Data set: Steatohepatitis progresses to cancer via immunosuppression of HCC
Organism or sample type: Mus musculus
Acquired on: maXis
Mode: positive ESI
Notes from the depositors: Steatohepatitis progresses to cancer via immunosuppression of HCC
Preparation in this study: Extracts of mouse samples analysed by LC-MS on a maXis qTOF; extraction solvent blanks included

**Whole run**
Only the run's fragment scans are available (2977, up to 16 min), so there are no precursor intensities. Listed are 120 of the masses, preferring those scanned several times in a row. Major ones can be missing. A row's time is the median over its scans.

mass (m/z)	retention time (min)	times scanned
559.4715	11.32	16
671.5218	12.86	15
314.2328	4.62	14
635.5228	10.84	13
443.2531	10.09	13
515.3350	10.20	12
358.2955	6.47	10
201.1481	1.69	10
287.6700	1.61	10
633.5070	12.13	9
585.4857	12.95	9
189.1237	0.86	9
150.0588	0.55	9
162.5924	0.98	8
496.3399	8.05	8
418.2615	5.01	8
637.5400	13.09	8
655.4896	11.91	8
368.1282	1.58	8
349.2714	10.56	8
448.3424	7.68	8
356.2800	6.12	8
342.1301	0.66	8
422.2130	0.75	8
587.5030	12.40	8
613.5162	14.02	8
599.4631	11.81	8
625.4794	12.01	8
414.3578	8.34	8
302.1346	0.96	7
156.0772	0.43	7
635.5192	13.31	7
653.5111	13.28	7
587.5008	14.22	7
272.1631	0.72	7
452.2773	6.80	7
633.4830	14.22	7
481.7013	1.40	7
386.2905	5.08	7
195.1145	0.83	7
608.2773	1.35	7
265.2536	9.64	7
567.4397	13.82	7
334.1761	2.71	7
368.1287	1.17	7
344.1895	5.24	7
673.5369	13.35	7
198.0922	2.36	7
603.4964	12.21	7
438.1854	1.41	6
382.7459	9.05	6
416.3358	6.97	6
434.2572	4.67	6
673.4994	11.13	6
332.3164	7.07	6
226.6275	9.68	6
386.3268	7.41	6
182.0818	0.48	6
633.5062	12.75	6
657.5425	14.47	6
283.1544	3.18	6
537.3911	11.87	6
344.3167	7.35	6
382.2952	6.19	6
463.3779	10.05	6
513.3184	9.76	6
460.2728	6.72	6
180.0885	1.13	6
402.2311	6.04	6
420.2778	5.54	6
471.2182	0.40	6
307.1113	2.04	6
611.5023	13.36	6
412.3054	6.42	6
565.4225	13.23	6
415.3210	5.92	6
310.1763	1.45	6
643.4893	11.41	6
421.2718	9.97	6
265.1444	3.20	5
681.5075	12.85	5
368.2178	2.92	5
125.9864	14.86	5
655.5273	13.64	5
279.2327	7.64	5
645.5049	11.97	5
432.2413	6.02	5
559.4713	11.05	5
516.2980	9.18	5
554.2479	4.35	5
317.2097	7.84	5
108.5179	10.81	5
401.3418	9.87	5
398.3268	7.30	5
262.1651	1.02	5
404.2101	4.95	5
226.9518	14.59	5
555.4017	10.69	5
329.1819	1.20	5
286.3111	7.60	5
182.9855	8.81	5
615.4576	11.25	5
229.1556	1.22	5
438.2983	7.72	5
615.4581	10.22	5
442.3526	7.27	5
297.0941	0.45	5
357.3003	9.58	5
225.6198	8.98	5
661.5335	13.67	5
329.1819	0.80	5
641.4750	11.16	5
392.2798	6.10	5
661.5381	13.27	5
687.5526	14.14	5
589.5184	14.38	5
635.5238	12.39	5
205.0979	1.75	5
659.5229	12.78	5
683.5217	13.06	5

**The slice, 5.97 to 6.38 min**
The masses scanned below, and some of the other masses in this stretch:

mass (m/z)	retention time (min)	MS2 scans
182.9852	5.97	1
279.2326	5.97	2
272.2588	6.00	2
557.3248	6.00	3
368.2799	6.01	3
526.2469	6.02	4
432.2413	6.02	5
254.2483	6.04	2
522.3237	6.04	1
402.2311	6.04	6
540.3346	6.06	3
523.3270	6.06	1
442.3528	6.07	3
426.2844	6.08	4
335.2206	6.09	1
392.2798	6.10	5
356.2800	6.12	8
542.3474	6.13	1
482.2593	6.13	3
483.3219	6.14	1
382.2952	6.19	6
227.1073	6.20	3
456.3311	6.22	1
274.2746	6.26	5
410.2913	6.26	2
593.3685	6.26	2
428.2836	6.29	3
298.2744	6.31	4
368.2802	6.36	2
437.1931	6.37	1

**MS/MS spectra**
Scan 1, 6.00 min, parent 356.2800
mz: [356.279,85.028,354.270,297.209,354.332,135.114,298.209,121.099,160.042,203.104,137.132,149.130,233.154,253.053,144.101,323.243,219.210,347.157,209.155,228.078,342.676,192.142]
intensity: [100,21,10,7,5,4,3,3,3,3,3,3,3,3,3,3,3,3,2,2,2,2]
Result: CAR 13:1, C20H37NO4, [M+H]+; acylcarnitine by its class-specific fragments. Double-bond position and branching are not determined.
Peaks:
  m/z 356.279 C20H38NO4+ (precursor)
  m/z 219.210 C16H27+ (loss of C4H11NO4)
  m/z 137.132 C10H17+
  m/z 85.028 C4H5O2+

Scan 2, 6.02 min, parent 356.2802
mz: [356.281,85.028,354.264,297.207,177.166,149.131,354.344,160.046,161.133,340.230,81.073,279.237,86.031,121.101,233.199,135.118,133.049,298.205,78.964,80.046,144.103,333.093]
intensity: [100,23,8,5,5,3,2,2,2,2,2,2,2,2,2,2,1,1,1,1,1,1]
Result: CAR 13:1, C20H37NO4, [M+H]+; acylcarnitine by its class-specific fragments. Double-bond position and branching are not determined.
Peaks:
  m/z 356.281 C20H38NO4+ (precursor)
  m/z 297.207 C17H29O4+ (loss of C3H9N)
  m/z 161.133 C12H17+
  m/z 133.049 C5H9O4+
  m/z 121.101 C9H13+
  m/z 85.028 C4H5O2+

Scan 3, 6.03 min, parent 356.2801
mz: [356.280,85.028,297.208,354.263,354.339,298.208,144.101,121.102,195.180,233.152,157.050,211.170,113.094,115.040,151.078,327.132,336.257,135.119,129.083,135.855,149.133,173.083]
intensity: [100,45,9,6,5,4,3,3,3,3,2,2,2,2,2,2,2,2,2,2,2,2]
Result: Level 3: CAR 13:1 | C20H37NO4 | [M+H]+.
Peaks:
  m/z 356.280 C20H38NO4+ (precursor)
  m/z 297.208 C17H29O4+ (loss of C3H9N)
  m/z 211.170 C13H23O2+ (loss of C7H15NO2)
  m/z 157.050 C7H9O4+ (loss of C13H29N)
  m/z 121.102 C9H13+
  m/z 115.040 C5H7O3+
  m/z 85.028 C4H5O2+

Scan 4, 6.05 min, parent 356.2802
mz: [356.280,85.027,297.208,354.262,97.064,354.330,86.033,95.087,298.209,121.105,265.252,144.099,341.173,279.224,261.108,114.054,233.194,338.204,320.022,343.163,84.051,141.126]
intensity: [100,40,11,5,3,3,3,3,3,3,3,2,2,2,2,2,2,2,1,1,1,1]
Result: The ion is C20H38NO4+. Likely class: Fatty Acyls.
Peaks:
  m/z 356.280 C20H38NO4+ (precursor)
  m/z 297.208 C17H29O4+ (loss of C3H9N)
  m/z 265.252 C18H33O+ (loss of C2H5NO3)
  m/z 97.064 C6H9O+
  m/z 85.027 C4H5O2+

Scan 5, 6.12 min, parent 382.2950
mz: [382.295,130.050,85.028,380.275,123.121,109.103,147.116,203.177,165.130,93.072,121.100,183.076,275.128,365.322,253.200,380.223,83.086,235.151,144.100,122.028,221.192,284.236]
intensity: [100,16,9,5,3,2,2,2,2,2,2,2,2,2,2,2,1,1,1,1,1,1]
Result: The ion is C22H40NO4+.
Peaks:
  m/z 382.295 C22H40NO4+ (precursor)
  m/z 284.236 C20H30N+
  m/z 147.116 C11H15+
  m/z 130.050 C5H8NO3+
  m/z 121.100 C9H13+
  m/z 85.028 C4H5O2+
  m/z 83.086 C6H11+

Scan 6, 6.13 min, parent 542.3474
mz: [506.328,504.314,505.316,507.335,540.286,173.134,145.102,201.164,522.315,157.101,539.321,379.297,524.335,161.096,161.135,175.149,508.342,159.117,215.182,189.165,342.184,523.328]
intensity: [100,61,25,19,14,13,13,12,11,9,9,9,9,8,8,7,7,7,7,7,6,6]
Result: Ion formula probably C32H48NO6+.
Peaks:
  m/z 524.335 C32H46NO5+ (loss of H2O)
  m/z 507.335 C32H45NO4+•
  m/z 506.328 C32H44NO4+ (loss of 2 H2O)
  m/z 379.297 C27H39O+ (loss of C5H9NO5)
  m/z 201.164 C15H21+
  m/z 175.149 C13H19+
  m/z 173.134 C13H17+
  m/z 161.096 C11H13O+
  m/z 159.117 C12H15+
  m/z 157.101 C12H13+
  m/z 145.102 C11H13+

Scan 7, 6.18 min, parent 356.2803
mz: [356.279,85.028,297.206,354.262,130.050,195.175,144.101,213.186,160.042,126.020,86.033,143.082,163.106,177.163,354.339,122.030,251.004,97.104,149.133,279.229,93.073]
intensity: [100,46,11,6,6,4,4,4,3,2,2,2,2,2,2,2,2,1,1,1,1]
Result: acylcarnitine; CAR 13:1; C20H37NO4; [M+H]+.
Peaks:
  m/z 356.279 C20H38NO4+ (precursor)
  m/z 297.206 C17H29O4+ (loss of C3H9N)
  m/z 213.186 C13H25O2+ (loss of C7H13NO2)
  m/z 195.175 C13H23O+ (loss of C7H15NO3)
  m/z 130.050 C5H8NO3+
  m/z 85.028 C4H5O2+

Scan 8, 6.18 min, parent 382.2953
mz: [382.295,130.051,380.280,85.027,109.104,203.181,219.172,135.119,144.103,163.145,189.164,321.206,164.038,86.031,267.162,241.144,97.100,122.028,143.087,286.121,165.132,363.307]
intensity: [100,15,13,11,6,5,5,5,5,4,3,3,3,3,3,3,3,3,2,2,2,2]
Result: The ion is C22H40NO4+.

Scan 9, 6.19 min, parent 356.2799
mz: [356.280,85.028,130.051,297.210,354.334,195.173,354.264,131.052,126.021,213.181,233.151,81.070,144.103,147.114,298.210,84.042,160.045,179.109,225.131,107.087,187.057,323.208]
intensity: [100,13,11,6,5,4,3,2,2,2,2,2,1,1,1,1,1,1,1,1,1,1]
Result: Tentatively the lipid CAR 13:1 (C20H37NO4, [M+H]+).

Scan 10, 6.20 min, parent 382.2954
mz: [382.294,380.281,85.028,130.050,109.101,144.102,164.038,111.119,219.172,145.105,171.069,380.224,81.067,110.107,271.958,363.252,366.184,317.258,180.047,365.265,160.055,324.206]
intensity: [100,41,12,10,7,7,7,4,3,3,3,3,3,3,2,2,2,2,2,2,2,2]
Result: The ion is C22H40NO4+.

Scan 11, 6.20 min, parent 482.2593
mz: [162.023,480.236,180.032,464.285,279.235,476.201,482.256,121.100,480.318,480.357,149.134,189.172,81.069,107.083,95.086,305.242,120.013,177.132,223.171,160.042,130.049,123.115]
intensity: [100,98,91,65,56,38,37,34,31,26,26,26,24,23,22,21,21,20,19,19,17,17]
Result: Low-mass fragments fit 95.086 C7H11+.

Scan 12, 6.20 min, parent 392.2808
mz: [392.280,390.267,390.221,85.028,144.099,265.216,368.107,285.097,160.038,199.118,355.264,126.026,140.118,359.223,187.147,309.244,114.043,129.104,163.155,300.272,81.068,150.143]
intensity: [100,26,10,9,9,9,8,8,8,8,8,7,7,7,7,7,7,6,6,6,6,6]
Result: Ion formula probably C23H38NO4+. A better scan would help confirm this.

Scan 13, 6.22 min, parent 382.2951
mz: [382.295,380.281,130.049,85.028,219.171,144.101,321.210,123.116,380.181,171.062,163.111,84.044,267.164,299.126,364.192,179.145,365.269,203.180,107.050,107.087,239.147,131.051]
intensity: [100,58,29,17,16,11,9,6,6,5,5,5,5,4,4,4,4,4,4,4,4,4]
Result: The ion is C22H40NO4+.

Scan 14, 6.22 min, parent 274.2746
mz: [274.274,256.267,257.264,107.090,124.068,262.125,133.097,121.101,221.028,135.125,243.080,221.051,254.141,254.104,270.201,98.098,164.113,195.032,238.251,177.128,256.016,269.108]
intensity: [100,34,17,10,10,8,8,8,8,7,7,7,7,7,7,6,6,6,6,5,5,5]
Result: Ion formula probably C16H36NO2+.

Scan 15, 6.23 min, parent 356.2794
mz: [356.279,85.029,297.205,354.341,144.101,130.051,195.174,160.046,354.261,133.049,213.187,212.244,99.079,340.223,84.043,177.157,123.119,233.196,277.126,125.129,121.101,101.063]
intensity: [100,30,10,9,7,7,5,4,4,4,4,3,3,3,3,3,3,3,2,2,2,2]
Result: [M+H]+ of CAR 13:1, C20H37NO4 (rule-based lipid annotation). The chain is known only by its carbons and double bonds.
Peaks:
  m/z 356.279 C20H38NO4+ (precursor)
  m/z 297.205 C17H29O4+ (loss of C3H9N)
  m/z 195.174 C13H23O+ (loss of C7H15NO3)
  m/z 144.101 C7H14NO2+
  m/z 133.049 C5H9O4+
  m/z 121.101 C9H13+
  m/z 85.029 C4H5O2+

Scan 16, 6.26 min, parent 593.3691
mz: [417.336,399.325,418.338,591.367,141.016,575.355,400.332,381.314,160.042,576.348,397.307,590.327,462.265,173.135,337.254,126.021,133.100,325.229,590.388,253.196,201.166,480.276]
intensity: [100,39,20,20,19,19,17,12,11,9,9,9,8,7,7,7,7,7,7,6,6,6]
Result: Ion formula probably C33H53O9+.
Peaks:
  m/z 575.355 C33H51O8+ (loss of H2O)
  m/z 417.336 C27H45O3+ (loss of C6H8O6)
  m/z 400.332 C27H44O2+•
  m/z 399.325 C27H43O2+ (loss of C6H10O7)
  m/z 381.314 C27H41O+
  m/z 337.254 C24H33O+
  m/z 253.196 C19H25+
  m/z 133.100 C10H13+

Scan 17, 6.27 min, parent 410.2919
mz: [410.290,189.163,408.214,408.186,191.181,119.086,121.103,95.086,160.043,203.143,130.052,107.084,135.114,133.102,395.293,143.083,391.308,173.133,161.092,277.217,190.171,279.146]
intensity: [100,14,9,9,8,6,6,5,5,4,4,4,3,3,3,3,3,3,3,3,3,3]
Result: Ion formula probably C23H40NO5+. A better scan would help confirm this.

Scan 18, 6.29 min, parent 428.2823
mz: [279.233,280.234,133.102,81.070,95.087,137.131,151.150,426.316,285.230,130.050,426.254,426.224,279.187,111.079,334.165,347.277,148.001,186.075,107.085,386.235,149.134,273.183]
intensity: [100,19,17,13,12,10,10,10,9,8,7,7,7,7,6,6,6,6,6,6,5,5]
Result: Low-mass fragments fit 149.134 C11H17+, 133.102 C10H13+, 130.050 C5H8NO3+, 107.085 C8H11+, 81.070 C6H9+.

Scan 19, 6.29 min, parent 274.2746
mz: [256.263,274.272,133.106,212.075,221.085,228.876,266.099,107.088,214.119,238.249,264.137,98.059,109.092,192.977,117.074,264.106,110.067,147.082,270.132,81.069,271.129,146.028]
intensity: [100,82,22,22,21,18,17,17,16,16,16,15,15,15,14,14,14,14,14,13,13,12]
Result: Ranked ion formulas (unconfirmed): C16H36NO2+ 0.23. Mass differences fit H2O to 256.263.

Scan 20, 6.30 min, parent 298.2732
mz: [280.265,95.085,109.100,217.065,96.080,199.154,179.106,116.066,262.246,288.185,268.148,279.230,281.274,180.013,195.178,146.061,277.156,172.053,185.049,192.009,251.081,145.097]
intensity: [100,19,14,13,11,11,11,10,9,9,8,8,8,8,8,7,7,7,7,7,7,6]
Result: The ion is C18H36NO2+.
Peaks:
  m/z 280.265 C18H34NO+ (loss of H2O)
  m/z 96.080 C6H10N+
  m/z 95.085 C7H11+

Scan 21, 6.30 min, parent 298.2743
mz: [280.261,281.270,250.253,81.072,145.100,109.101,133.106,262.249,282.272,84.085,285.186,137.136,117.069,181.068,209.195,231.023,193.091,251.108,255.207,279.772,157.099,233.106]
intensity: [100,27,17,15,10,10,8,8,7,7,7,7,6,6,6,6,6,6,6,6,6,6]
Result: The ion is C18H36NO2+.

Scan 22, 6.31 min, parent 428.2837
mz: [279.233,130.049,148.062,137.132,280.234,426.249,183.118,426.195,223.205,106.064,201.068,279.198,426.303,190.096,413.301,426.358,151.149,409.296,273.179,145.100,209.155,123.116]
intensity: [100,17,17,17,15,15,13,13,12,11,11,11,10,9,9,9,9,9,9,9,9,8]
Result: Low-mass fragments fit 151.149 C11H19+, 137.132 C10H17+.

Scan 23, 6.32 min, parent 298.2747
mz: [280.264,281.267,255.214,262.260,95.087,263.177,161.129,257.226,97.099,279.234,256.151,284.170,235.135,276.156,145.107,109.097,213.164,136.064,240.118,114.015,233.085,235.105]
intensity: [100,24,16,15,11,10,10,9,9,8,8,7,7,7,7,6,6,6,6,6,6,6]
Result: The ion is C18H36NO2+.
Peaks:
  m/z 280.264 C18H34NO+ (loss of H2O)

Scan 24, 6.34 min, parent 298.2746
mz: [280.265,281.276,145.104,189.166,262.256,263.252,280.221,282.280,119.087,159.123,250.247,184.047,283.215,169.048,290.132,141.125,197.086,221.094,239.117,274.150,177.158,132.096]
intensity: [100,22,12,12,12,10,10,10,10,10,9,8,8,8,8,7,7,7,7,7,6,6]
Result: The ion is C18H36NO2+.
Ranked candidates for C18H35NO2 [M+H]+:
  0.09 Cassine, CC(=O)CCCCCCCCCCC1CCC(O)C(C)N1
  0.91 none of these
Peaks:
  m/z 280.265 C18H34NO+ (loss of H2O)

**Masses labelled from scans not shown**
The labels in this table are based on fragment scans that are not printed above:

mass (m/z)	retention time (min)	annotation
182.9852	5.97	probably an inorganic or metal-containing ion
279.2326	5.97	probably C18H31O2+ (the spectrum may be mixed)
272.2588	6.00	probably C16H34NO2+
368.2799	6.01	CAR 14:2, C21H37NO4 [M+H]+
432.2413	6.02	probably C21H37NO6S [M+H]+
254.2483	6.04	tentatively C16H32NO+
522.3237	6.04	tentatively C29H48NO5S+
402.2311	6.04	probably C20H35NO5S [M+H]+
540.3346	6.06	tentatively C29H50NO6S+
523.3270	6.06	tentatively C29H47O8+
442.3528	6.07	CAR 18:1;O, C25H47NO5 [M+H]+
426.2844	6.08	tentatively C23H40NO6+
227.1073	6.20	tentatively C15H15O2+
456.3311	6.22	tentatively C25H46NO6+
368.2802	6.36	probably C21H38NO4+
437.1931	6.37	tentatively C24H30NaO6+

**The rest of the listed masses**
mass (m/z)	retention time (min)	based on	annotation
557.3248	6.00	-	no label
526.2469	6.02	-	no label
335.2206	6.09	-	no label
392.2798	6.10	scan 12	tentatively C23H38NO4+
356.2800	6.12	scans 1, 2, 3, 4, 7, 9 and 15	CAR 13:1, C20H37NO4 [M+H]+
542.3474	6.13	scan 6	tentatively C32H48NO6+
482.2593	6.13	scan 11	no label
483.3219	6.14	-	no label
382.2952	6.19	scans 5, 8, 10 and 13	C22H40NO4+
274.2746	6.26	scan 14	tentatively C16H36NO2+
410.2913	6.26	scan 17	tentatively C23H40NO5+
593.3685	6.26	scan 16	tentatively C33H53O9+
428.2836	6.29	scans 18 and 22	no label
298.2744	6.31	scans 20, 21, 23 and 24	C18H36NO2+